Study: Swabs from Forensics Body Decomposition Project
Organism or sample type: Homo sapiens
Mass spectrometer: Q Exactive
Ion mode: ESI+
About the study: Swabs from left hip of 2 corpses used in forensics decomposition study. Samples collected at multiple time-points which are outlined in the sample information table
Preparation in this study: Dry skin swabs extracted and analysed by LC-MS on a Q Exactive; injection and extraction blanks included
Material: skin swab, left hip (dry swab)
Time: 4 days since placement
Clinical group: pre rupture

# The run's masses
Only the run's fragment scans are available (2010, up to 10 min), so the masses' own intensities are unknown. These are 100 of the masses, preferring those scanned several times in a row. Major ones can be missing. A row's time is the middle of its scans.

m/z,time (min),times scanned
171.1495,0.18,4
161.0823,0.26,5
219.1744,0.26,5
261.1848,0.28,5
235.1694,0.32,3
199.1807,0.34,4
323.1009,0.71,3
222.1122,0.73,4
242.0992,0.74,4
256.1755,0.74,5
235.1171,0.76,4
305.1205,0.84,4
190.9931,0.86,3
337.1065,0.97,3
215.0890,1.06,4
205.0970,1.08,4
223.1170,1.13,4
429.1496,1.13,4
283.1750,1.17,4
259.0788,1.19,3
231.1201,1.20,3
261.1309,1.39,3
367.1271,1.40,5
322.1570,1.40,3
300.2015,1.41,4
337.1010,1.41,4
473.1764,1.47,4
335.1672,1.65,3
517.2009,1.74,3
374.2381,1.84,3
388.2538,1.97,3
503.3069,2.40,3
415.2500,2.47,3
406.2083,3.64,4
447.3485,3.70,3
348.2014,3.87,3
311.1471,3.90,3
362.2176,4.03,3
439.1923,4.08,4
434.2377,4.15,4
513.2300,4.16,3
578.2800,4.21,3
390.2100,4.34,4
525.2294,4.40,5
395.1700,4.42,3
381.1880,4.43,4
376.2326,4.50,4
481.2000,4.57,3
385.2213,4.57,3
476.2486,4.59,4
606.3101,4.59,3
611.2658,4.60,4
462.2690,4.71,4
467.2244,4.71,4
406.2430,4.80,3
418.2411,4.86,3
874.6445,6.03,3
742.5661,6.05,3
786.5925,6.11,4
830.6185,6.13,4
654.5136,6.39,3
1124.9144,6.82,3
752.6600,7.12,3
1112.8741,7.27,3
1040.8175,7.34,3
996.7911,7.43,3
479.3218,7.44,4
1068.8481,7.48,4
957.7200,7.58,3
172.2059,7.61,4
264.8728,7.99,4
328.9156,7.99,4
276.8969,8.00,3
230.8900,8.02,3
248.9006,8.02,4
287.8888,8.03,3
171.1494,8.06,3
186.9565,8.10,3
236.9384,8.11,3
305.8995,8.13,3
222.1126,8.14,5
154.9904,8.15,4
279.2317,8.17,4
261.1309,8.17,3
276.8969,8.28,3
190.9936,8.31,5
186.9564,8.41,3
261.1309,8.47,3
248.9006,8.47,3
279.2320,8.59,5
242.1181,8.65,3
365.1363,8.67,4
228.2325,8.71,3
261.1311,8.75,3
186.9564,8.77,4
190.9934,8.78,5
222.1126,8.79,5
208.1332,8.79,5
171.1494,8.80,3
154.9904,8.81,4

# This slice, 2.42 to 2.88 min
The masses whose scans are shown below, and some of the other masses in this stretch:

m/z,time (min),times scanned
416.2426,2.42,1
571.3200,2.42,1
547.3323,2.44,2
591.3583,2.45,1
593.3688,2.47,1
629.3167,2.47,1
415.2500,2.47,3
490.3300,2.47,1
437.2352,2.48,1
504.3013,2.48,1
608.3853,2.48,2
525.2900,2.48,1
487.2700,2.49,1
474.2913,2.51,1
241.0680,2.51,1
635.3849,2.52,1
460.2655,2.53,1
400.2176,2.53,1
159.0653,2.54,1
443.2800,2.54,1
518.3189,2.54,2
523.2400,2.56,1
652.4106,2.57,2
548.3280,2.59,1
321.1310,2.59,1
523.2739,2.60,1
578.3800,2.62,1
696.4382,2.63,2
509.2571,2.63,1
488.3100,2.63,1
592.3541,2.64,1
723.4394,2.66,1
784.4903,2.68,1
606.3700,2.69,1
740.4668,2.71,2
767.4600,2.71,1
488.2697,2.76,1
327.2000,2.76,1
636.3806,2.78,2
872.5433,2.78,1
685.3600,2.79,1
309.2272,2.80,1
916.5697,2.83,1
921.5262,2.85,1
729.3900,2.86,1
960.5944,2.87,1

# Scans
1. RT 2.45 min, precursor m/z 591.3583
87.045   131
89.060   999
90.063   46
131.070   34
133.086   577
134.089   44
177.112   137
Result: Putatively HO-PEG13-OH (C26H54O14, [M+H]+): C(COCCOCCOCCOCCOCCOCCOCCO)OCCOCCOCCOCCOCCO.
Annotated peaks: 87.045: C4H7O2+; 89.060: C4H9O2+ from *CCOCCO; 131.070: C6H11O3+

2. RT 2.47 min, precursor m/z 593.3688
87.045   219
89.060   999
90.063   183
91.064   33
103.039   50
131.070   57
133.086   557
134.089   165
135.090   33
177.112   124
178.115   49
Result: Ranked ion formulas (unconfirmed): C33H53O9+, score 0.14. Small ions: 103.039 C4H7O3+, 89.060 C4H9O2+, 87.045 C4H7O2+. Often a marker: 89.060 (polyethylene glycol unit); isomers are possible.

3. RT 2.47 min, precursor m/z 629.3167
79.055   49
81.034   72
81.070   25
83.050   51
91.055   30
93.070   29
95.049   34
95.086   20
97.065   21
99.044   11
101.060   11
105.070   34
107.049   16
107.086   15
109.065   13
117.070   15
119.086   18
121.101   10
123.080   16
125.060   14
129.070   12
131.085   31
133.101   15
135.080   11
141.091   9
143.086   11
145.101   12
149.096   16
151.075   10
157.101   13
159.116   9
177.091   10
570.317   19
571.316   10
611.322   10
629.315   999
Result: Elutes with scan 1, and together they fit one molecule, C26H54O14, as [M+H]+ there and [M+K]+ here. From this scan alone: Ranked ion formulas (unconfirmed): C31H49O13+, score 0.28. Small ions: 159.116 C12H15+, 157.101 C12H13+, 145.101 C11H13+, 143.086 C11H11+, 131.085 C10H11+, 129.070 C10H9+, 121.101 C9H13+, 119.086 C9H11+, 117.070 C9H9+, 107.086 C8H11+, 105.070 C8H9+, 95.086 C7H11+, 93.070 C7H9+, 91.055 C7H7+, 83.050 C5H7O+, 81.070 C6H9+, 81.034 C5H5O+, 79.055 C6H7+. Often a marker: 91.055 (benzyl or tropylium); isomers are possible.

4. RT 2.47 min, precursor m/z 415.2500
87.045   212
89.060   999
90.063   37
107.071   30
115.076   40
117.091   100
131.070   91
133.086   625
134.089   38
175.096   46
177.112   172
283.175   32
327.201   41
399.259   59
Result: Likely Nonaethylene glycol, OCCOCCOCCOCCOCCOCCOCCOCCOCCO (C18H38O10, [M+H]+). Class: Organooxygen compounds.
Candidates for C18H38O10 [M+H]+, with the chance of each: Nonaethylene glycol, OCCOCCOCCOCCOCCOCCOCCOCCOCCO (0.76); something else (0.24)
Annotated peaks: 87.045: C4H7O2+; 89.060: C4H9O2+ from *CCOCCO; 117.091: C6H13O2+; 131.070: C6H11O3+; 175.096: C8H15O4+; 327.201: C14H31O8+ from *OCCOCCOCCOCCOCCOCCOCCO

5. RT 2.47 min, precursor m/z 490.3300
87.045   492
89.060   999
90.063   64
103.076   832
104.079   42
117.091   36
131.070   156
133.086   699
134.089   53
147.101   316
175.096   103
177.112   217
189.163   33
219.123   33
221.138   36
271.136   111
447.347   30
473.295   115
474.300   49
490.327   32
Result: Small ions: 89.060 C4H9O2+, 87.045 C4H7O2+. Often a marker: 89.060 (polyethylene glycol unit); isomers are possible.

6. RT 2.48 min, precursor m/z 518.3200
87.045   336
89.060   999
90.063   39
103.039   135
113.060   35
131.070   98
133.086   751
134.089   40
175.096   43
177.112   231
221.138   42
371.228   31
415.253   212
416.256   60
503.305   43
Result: Likely formula C22H44O12 ([M+NH4]+, ion C22H48NO12+).
Candidates, with the chance of each: COC(=O)CCOCCOCCOCCOCCOCCOCCOCCOCCOCCO as [M+NH4]+ (0.23); NOCCOCCOCCOCCOCCOCCOCCOCCOCCOCCOCCO as [M+H]+ (0.22); something else (0.55)
Annotated peaks: 87.045: C4H7O2+; 89.060: C4H9O2+; 103.039: C4H7O3+; 131.070: C6H11O3+; 175.096: C8H15O4+; 221.138: C10H21O5+; 415.253: C18H39O10+ loss of C4H9NO2

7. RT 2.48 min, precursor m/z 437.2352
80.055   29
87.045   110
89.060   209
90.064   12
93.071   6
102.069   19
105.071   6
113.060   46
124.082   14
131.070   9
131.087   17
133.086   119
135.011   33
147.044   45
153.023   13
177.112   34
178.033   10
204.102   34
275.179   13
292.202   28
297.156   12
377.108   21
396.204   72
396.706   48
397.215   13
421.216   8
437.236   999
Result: Comes out with scan 4, and together they fit one molecule, C18H38O10, as [M+H]+ there and [M+Na]+ here. [M+Na]+ of C18H38O10; a weak lead is Nonaethylene glycol, OCCOCCOCCOCCOCCOCCOCCOCCOCCO or something close to it.
Candidates for C18H38O10 [M+Na]+, with the chance of each: Nonaethylene glycol, OCCOCCOCCOCCOCCOCCOCCOCCOCCO (0.38); something else (0.62)
Annotated peaks: 87.045: C4H7O2+; 89.060: C4H9O2+; 113.060: C6H9O2+; 131.070: C6H11O3+; 147.044: C9H7O2+; 297.156: C12H25O8+ loss of C6H13NaO2; 437.236: precursor

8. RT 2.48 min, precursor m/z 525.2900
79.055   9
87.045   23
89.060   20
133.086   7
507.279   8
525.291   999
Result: [M+Na]+ of C22H46O12; best candidate, uncertain: undecaethylene glycol, OCCOCCOCCOCCOCCOCCOCCOCCOCCOCCOCCO. Class: Organooxygen compounds.
Candidates for C22H46O12 [M+Na]+, with the chance of each: undecaethylene glycol, OCCOCCOCCOCCOCCOCCOCCOCCOCCOCCOCCO (0.65); something else (0.35)
Annotated peaks: 79.055: C6H7+; 87.045: C4H7O2+; 89.060: C4H9O2+; 507.279: C22H44NaO11+ loss of H2O; 525.291: precursor

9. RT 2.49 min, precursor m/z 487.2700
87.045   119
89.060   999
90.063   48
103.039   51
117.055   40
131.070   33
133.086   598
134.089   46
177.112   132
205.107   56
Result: Ranked ion formulas (unconfirmed): C28H39O7+, score 0.38. Small ions: 103.039 C4H7O3+, 89.060 C4H9O2+, 87.045 C4H7O2+. Often a marker: 89.060 (polyethylene glycol unit); isomers are possible.

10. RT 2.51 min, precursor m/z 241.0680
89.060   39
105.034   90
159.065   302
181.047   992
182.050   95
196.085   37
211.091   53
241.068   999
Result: Likely triacetin, CC(=O)OCC(COC(C)=O)OC(C)=O (C9H14O6, [M+Na]+).
Candidates for C9H14O6 [M+Na]+, with the chance of each: triacetin, CC(=O)OCC(COC(C)=O)OC(C)=O (0.87); something else (0.13)
Annotated peaks: 105.034: C7H5O+; 159.065: C7H11O4+ loss of C2H3NaO2; 181.047: C7H10NaO4+ loss of C2H4O2; 241.068: precursor

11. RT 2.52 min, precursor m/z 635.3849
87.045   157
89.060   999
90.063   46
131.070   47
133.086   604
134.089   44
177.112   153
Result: Likely HO-PEG14-OH, OCCOCCOCCOCCOCCOCCOCCOCCOCCOCCOCCOCCOCCOCCO (C28H58O15, [M+H]+). Class: Organooxygen compounds.
Candidates for C28H58O15 [M+H]+, with the chance of each: HO-PEG14-OH, OCCOCCOCCOCCOCCOCCOCCOCCOCCOCCOCCOCCOCCOCCO (0.83); something else (0.17)
Annotated peaks: 87.045: C4H7O2+; 89.060: C4H9O2+ from *CCOCCO; 131.070: C6H11O3+

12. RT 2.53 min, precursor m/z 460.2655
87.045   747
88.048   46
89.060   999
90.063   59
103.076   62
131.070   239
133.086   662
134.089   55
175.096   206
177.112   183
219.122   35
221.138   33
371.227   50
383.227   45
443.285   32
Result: Ranked ion formulas (unconfirmed): C21H38N3O8+, score 0.13. Small ions: 89.060 C4H9O2+, 87.045 C4H7O2+. Often a marker: 89.060 (polyethylene glycol unit); isomers are possible.

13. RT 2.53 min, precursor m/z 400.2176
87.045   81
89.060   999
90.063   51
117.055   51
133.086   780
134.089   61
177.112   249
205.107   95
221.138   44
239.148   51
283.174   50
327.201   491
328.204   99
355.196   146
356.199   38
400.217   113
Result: Best ion formula, uncertain: C16H34NO10+. The call may need more than this one scan.
Annotated peaks: 87.045: C4H7O2+; 89.060: C4H9O2+; 117.055: C5H9O3+; 205.107: C9H17O5+ loss of C7H17NO5; 221.138: C10H21O5+ loss of C6H13NO5; 239.148: C10H23O6+ loss of C6H11NO4; 283.174: C12H27O7+ loss of C4H7NO3; 327.201: C14H31O8+ loss of C2H3NO2; 355.196: C15H31O9+ loss of CH3NO; 400.217: precursor

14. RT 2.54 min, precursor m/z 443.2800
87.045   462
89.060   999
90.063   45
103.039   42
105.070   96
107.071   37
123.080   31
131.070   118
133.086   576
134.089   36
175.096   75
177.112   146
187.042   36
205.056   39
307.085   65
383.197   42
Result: Small ions: 105.070 C8H9+, 89.060 C4H9O2+, 87.045 C4H7O2+. Often a marker: 89.060 (polyethylene glycol unit); isomers are possible.

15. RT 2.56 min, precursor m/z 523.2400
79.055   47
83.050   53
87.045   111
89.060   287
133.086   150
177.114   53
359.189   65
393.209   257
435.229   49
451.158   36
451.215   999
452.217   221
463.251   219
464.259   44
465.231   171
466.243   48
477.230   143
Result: Small ions: 89.060 C4H9O2+, 87.045 C4H7O2+, 83.050 C5H7O+. Often a marker: 89.060 (polyethylene glycol unit); isomers are possible.

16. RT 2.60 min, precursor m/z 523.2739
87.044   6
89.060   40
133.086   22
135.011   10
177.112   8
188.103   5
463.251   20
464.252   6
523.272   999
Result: Comes out with scan 6, and together they fit one molecule, C22H44O12, as [M+NH4]+ there and [M+Na]+ here. The ion is then C22H44NaO12+.
Annotated peaks: 87.044: C4H7O2+; 89.060: C4H9O2+; 463.251: C20H40NaO10+ loss of C2H4O2; 523.272: precursor

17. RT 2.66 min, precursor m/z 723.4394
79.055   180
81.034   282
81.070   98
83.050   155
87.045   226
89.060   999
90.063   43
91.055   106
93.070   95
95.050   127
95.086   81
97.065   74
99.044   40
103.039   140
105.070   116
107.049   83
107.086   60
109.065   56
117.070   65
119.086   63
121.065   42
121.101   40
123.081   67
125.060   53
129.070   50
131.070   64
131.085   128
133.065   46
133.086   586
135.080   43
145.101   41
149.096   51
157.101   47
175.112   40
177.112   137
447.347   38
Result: Likely HO-PEG16-OH, OCCOCCOCCOCCOCCOCCOCCOCCOCCOCCOCCOCCOCCOCCOCCOCCO (C32H66O17, [M+H]+). Class: Organooxygen compounds. A better scan would help confirm this.
Candidates for C32H66O17 [M+H]+, with the chance of each: HO-PEG16-OH, OCCOCCOCCOCCOCCOCCOCCOCCOCCOCCOCCOCCOCCOCCOCCOCCO (0.84); something else (0.16)
Annotated peaks: 79.055: C6H7+; 81.034: C5H5O+; 81.070: C6H9+; 83.050: C5H7O+; 87.045: C4H7O2+; 89.060: C4H9O2+ from *CCOCCO; 91.055: C7H7+; 93.070: C7H9+; 95.050: C6H7O+; 95.086: C7H11+; 97.065: C6H9O+; 103.039: C4H7O3+; 105.070: C8H9+; 107.049: C7H7O+; 107.086: C8H11+; 109.065: C7H9O+; 117.070: C9H9+; 119.086: C9H11+; 121.065: C8H9O+; 123.081: C8H11O+; 125.060: C7H9O2+; 129.070: C10H9+; 131.070: C6H11O3+; 131.085: C10H11+; 133.065: C9H9O+; 135.080: C9H11O+; 145.101: C11H13+; 149.096: C10H13O+; 157.101: C12H13+

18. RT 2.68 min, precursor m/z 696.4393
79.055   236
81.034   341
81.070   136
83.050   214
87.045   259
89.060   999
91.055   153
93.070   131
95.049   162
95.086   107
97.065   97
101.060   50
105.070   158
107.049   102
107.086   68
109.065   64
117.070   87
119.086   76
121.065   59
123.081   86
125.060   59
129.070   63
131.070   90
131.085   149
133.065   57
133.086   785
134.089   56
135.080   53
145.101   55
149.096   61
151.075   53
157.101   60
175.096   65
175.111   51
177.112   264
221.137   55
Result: [M+NH4]+ of C30H62O16; best candidate, uncertain: HO-PEG15-OH, OCCOCCOCCOCCOCCOCCOCCOCCOCCOCCOCCOCCOCCOCCOCCO.
Candidates for C30H62O16 [M+NH4]+, with the chance of each: HO-PEG15-OH, OCCOCCOCCOCCOCCOCCOCCOCCOCCOCCOCCOCCOCCOCCOCCO (0.57); something else (0.43)
Annotated peaks: 79.055: C6H7+; 81.034: C5H5O+; 81.070: C6H9+; 83.050: C5H7O+; 87.045: C4H7O2+; 89.060: C4H9O2+; 91.055: C7H7+; 93.070: C7H9+; 95.049: C6H7O+; 95.086: C7H11+; 97.065: C6H9O+; 101.060: C5H9O2+; 105.070: C8H9+; 107.049: C7H7O+; 107.086: C8H11+; 109.065: C7H9O+; 117.070: C9H9+; 119.086: C9H11+; 121.065: C8H9O+; 123.081: C8H11O+; 125.060: C7H9O2+; 129.070: C10H9+; 131.070: C6H11O3+; 131.085: C10H11+; 133.065: C9H9O+; 135.080: C9H11O+; 145.101: C11H13+; 149.096: C10H13O+; 151.075: C9H11O2+; 157.101: C12H13+; 175.096: C8H15O4+; 175.111: C12H15O+

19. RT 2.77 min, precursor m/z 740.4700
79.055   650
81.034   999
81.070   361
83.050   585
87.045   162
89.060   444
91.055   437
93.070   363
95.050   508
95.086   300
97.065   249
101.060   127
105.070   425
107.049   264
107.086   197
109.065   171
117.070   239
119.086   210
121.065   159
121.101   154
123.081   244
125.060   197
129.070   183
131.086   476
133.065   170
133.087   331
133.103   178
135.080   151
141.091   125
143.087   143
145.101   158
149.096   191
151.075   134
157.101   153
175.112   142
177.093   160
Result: Comes out with scan 17, and together they fit one molecule, C32H66O17, as [M+H]+ there and [M+NH4]+ here. Without that clue: Small ions: 157.101 C12H13+, 145.101 C11H13+, 131.086 C10H11+, 129.070 C10H9+, 121.101 C9H13+, 119.086 C9H11+, 117.070 C9H9+, 107.086 C8H11+, 105.070 C8H9+, 95.086 C7H11+, 93.070 C7H9+, 91.055 C7H7+, 89.060 C4H9O2+, 87.045 C4H7O2+, 83.050 C5H7O+, 81.070 C6H9+, 81.034 C5H5O+, 79.055 C6H7+. Often a marker: 91.055 (benzyl or tropylium), 89.060 (polyethylene glycol unit); isomers are possible.

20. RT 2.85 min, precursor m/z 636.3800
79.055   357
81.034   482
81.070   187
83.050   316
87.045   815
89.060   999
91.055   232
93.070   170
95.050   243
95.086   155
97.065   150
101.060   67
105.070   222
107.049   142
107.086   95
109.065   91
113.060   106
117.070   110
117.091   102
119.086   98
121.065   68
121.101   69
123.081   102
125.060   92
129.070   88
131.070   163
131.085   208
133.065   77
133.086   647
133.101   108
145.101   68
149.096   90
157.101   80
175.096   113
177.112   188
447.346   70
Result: Likely formula C27H54O15 ([M+NH4]+, ion C27H58NO15+). Class: Carboxylic acids and derivatives. A better scan would help confirm this.
Candidates for C27H54O15 [M+NH4]+, with the chance of each: O=C(O)CCOCCOCCOCCOCCOCCOCCOCCOCCOCCOCCOCCOCCO (0.15); COC(=O)COCCOCCOCCOCCOCCOCCOCCOCCOCCOCCOCCOCCO (0.11); O=COCCOCCOCCOCCOCCOCCOCCOCCOCCOCCOCCOCCOCCO (in silico) (0.04); something else (0.70)
Annotated peaks: 79.055: C6H7+; 81.034: C5H5O+; 81.070: C6H9+; 83.050: C5H7O+; 87.045: C4H7O2+; 89.060: C4H9O2+; 91.055: C7H7+; 93.070: C7H9+; 95.050: C6H7O+; 95.086: C7H11+; 97.065: C6H9O+; 101.060: C5H9O2+; 105.070: C8H9+; 107.049: C7H7O+; 107.086: C8H11+; 109.065: C7H9O+; 113.060: C6H9O2+; 117.070: C9H9+; 117.091: C6H13O2+; 119.086: C9H11+; 121.065: C8H9O+; 121.101: C9H13+; 123.081: C8H11O+; 125.060: C7H9O2+; 129.070: C10H9+; 131.070: C6H11O3+; 131.085: C10H11+; 133.065: C9H9O+; 145.101: C11H13+; 149.096: C10H13O+; 157.101: C12H13+; 175.096: C8H15O4+

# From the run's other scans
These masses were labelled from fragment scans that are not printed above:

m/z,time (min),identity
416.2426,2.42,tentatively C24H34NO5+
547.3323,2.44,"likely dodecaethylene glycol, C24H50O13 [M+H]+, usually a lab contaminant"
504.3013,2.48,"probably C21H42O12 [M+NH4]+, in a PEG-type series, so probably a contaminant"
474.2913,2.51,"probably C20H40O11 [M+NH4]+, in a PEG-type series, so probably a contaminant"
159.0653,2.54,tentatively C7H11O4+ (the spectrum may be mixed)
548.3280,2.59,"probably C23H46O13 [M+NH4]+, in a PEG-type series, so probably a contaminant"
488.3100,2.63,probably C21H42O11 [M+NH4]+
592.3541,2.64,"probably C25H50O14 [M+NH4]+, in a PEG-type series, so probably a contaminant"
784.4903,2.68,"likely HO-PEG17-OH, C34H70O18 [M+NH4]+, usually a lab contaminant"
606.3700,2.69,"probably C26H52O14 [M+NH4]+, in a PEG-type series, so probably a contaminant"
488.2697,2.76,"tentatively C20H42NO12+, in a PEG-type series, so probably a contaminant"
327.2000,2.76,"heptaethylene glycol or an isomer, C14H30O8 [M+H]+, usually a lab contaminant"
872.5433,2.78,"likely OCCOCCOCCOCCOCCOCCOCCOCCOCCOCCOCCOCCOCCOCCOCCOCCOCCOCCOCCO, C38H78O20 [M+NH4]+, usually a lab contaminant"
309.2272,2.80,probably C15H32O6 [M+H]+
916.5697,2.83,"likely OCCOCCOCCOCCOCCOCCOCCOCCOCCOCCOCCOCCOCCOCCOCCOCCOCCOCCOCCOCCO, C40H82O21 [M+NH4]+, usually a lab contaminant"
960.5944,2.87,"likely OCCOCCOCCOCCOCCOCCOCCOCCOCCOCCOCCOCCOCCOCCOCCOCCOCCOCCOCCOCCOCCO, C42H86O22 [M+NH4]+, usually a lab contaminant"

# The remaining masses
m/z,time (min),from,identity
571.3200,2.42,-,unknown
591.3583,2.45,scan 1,"putatively HO-PEG13-OH, C26H54O14 [M+H]+, usually a lab contaminant"
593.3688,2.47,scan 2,unknown
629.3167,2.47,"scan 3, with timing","probably [M+K]+ of the molecule that gives 591.3583 (putatively HO-PEG13-OH), usually a lab contaminant"
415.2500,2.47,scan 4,"likely Nonaethylene glycol, C18H38O10 [M+H]+, usually a lab contaminant"
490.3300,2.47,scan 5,unknown
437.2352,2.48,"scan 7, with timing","probably [M+Na]+ of the molecule that gives 415.2500 (likely Nonaethylene glycol), usually a lab contaminant"
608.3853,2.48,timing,"probably [M+NH4]+ of the molecule that gives 591.3583 (putatively HO-PEG13-OH), usually a lab contaminant"
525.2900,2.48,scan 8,"tentatively undecaethylene glycol, C22H46O12 [M+Na]+, usually a lab contaminant"
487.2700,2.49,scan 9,unknown
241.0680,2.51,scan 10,"likely triacetin, C9H14O6 [M+Na]+"
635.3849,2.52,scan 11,"likely HO-PEG14-OH, C28H58O15 [M+H]+, usually a lab contaminant"
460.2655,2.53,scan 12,unknown
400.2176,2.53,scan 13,"tentatively C16H34NO10+, in a PEG-type series, so probably a contaminant"
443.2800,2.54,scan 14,unknown
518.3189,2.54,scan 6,"probably C22H44O12 [M+NH4]+, in a PEG-type series, so probably a contaminant"
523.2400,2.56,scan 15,unknown
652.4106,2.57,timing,"probably [M+NH4]+ of the molecule that gives 635.3849 (likely HO-PEG14-OH), usually a lab contaminant"
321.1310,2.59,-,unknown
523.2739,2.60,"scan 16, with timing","probably [M+Na]+ of the molecule that gives 518.3189 (C22H44O12), in a PEG-type series, so probably a contaminant"
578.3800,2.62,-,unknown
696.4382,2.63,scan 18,"tentatively HO-PEG15-OH, C30H62O16 [M+NH4]+, usually a lab contaminant"
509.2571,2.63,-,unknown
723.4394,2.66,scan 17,"likely HO-PEG16-OH, C32H66O17 [M+H]+, usually a lab contaminant"
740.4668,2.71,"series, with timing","probably [M+NH4]+ of the molecule that gives 723.4394 (likely HO-PEG16-OH), usually a lab contaminant"
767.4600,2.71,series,"probably a PEG-type polymer or detergent, in a series 44.026 Da apart in neutral mass"
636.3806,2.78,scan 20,"probably C27H54O15 [M+NH4]+, in a PEG-type series, so probably a contaminant"
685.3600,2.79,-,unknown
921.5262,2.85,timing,"probably [M+Na]+ of the molecule that gives 916.5697 (C40H82O21), usually a lab contaminant"
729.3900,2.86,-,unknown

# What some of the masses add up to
- At 2.45 min, 3 masses probably come from one molecule, putatively HO-PEG13-OH (C26H54O14), usually a lab contaminant: 591.3583 [M+H]+, 608.3853 [M+NH4]+ and 629.3167 [M+K]+.
- At 2.47 min, 2 masses probably come from one molecule, likely Nonaethylene glycol (C18H38O10), usually a lab contaminant: 415.2500 [M+H]+ and 437.2352 [M+Na]+.
- At 2.52 min, 2 masses probably come from one molecule, likely HO-PEG14-OH (C28H58O15), usually a lab contaminant: 635.3849 [M+H]+ and 652.4106 [M+NH4]+.
- At 2.54 min, 2 masses probably come from one molecule, C22H44O12, in a PEG-type series, so probably a contaminant: 518.3189 [M+NH4]+ and 523.2739 [M+Na]+.
- At 2.66 min, 2 masses probably come from one molecule, likely HO-PEG16-OH (C32H66O17), usually a lab contaminant: 723.4394 [M+H]+ and 740.4668 [M+NH4]+.
- At 2.83 min, 2 masses probably come from one molecule, likely OCCOCCOCCOCCOCCOCCOCCOCCOCCOCCOCCOCCOCCOCCOCCOCCOCCOCCOCCOCCO (C40H82O21), usually a lab contaminant: 916.5697 [M+NH4]+ and 921.5262 [M+Na]+.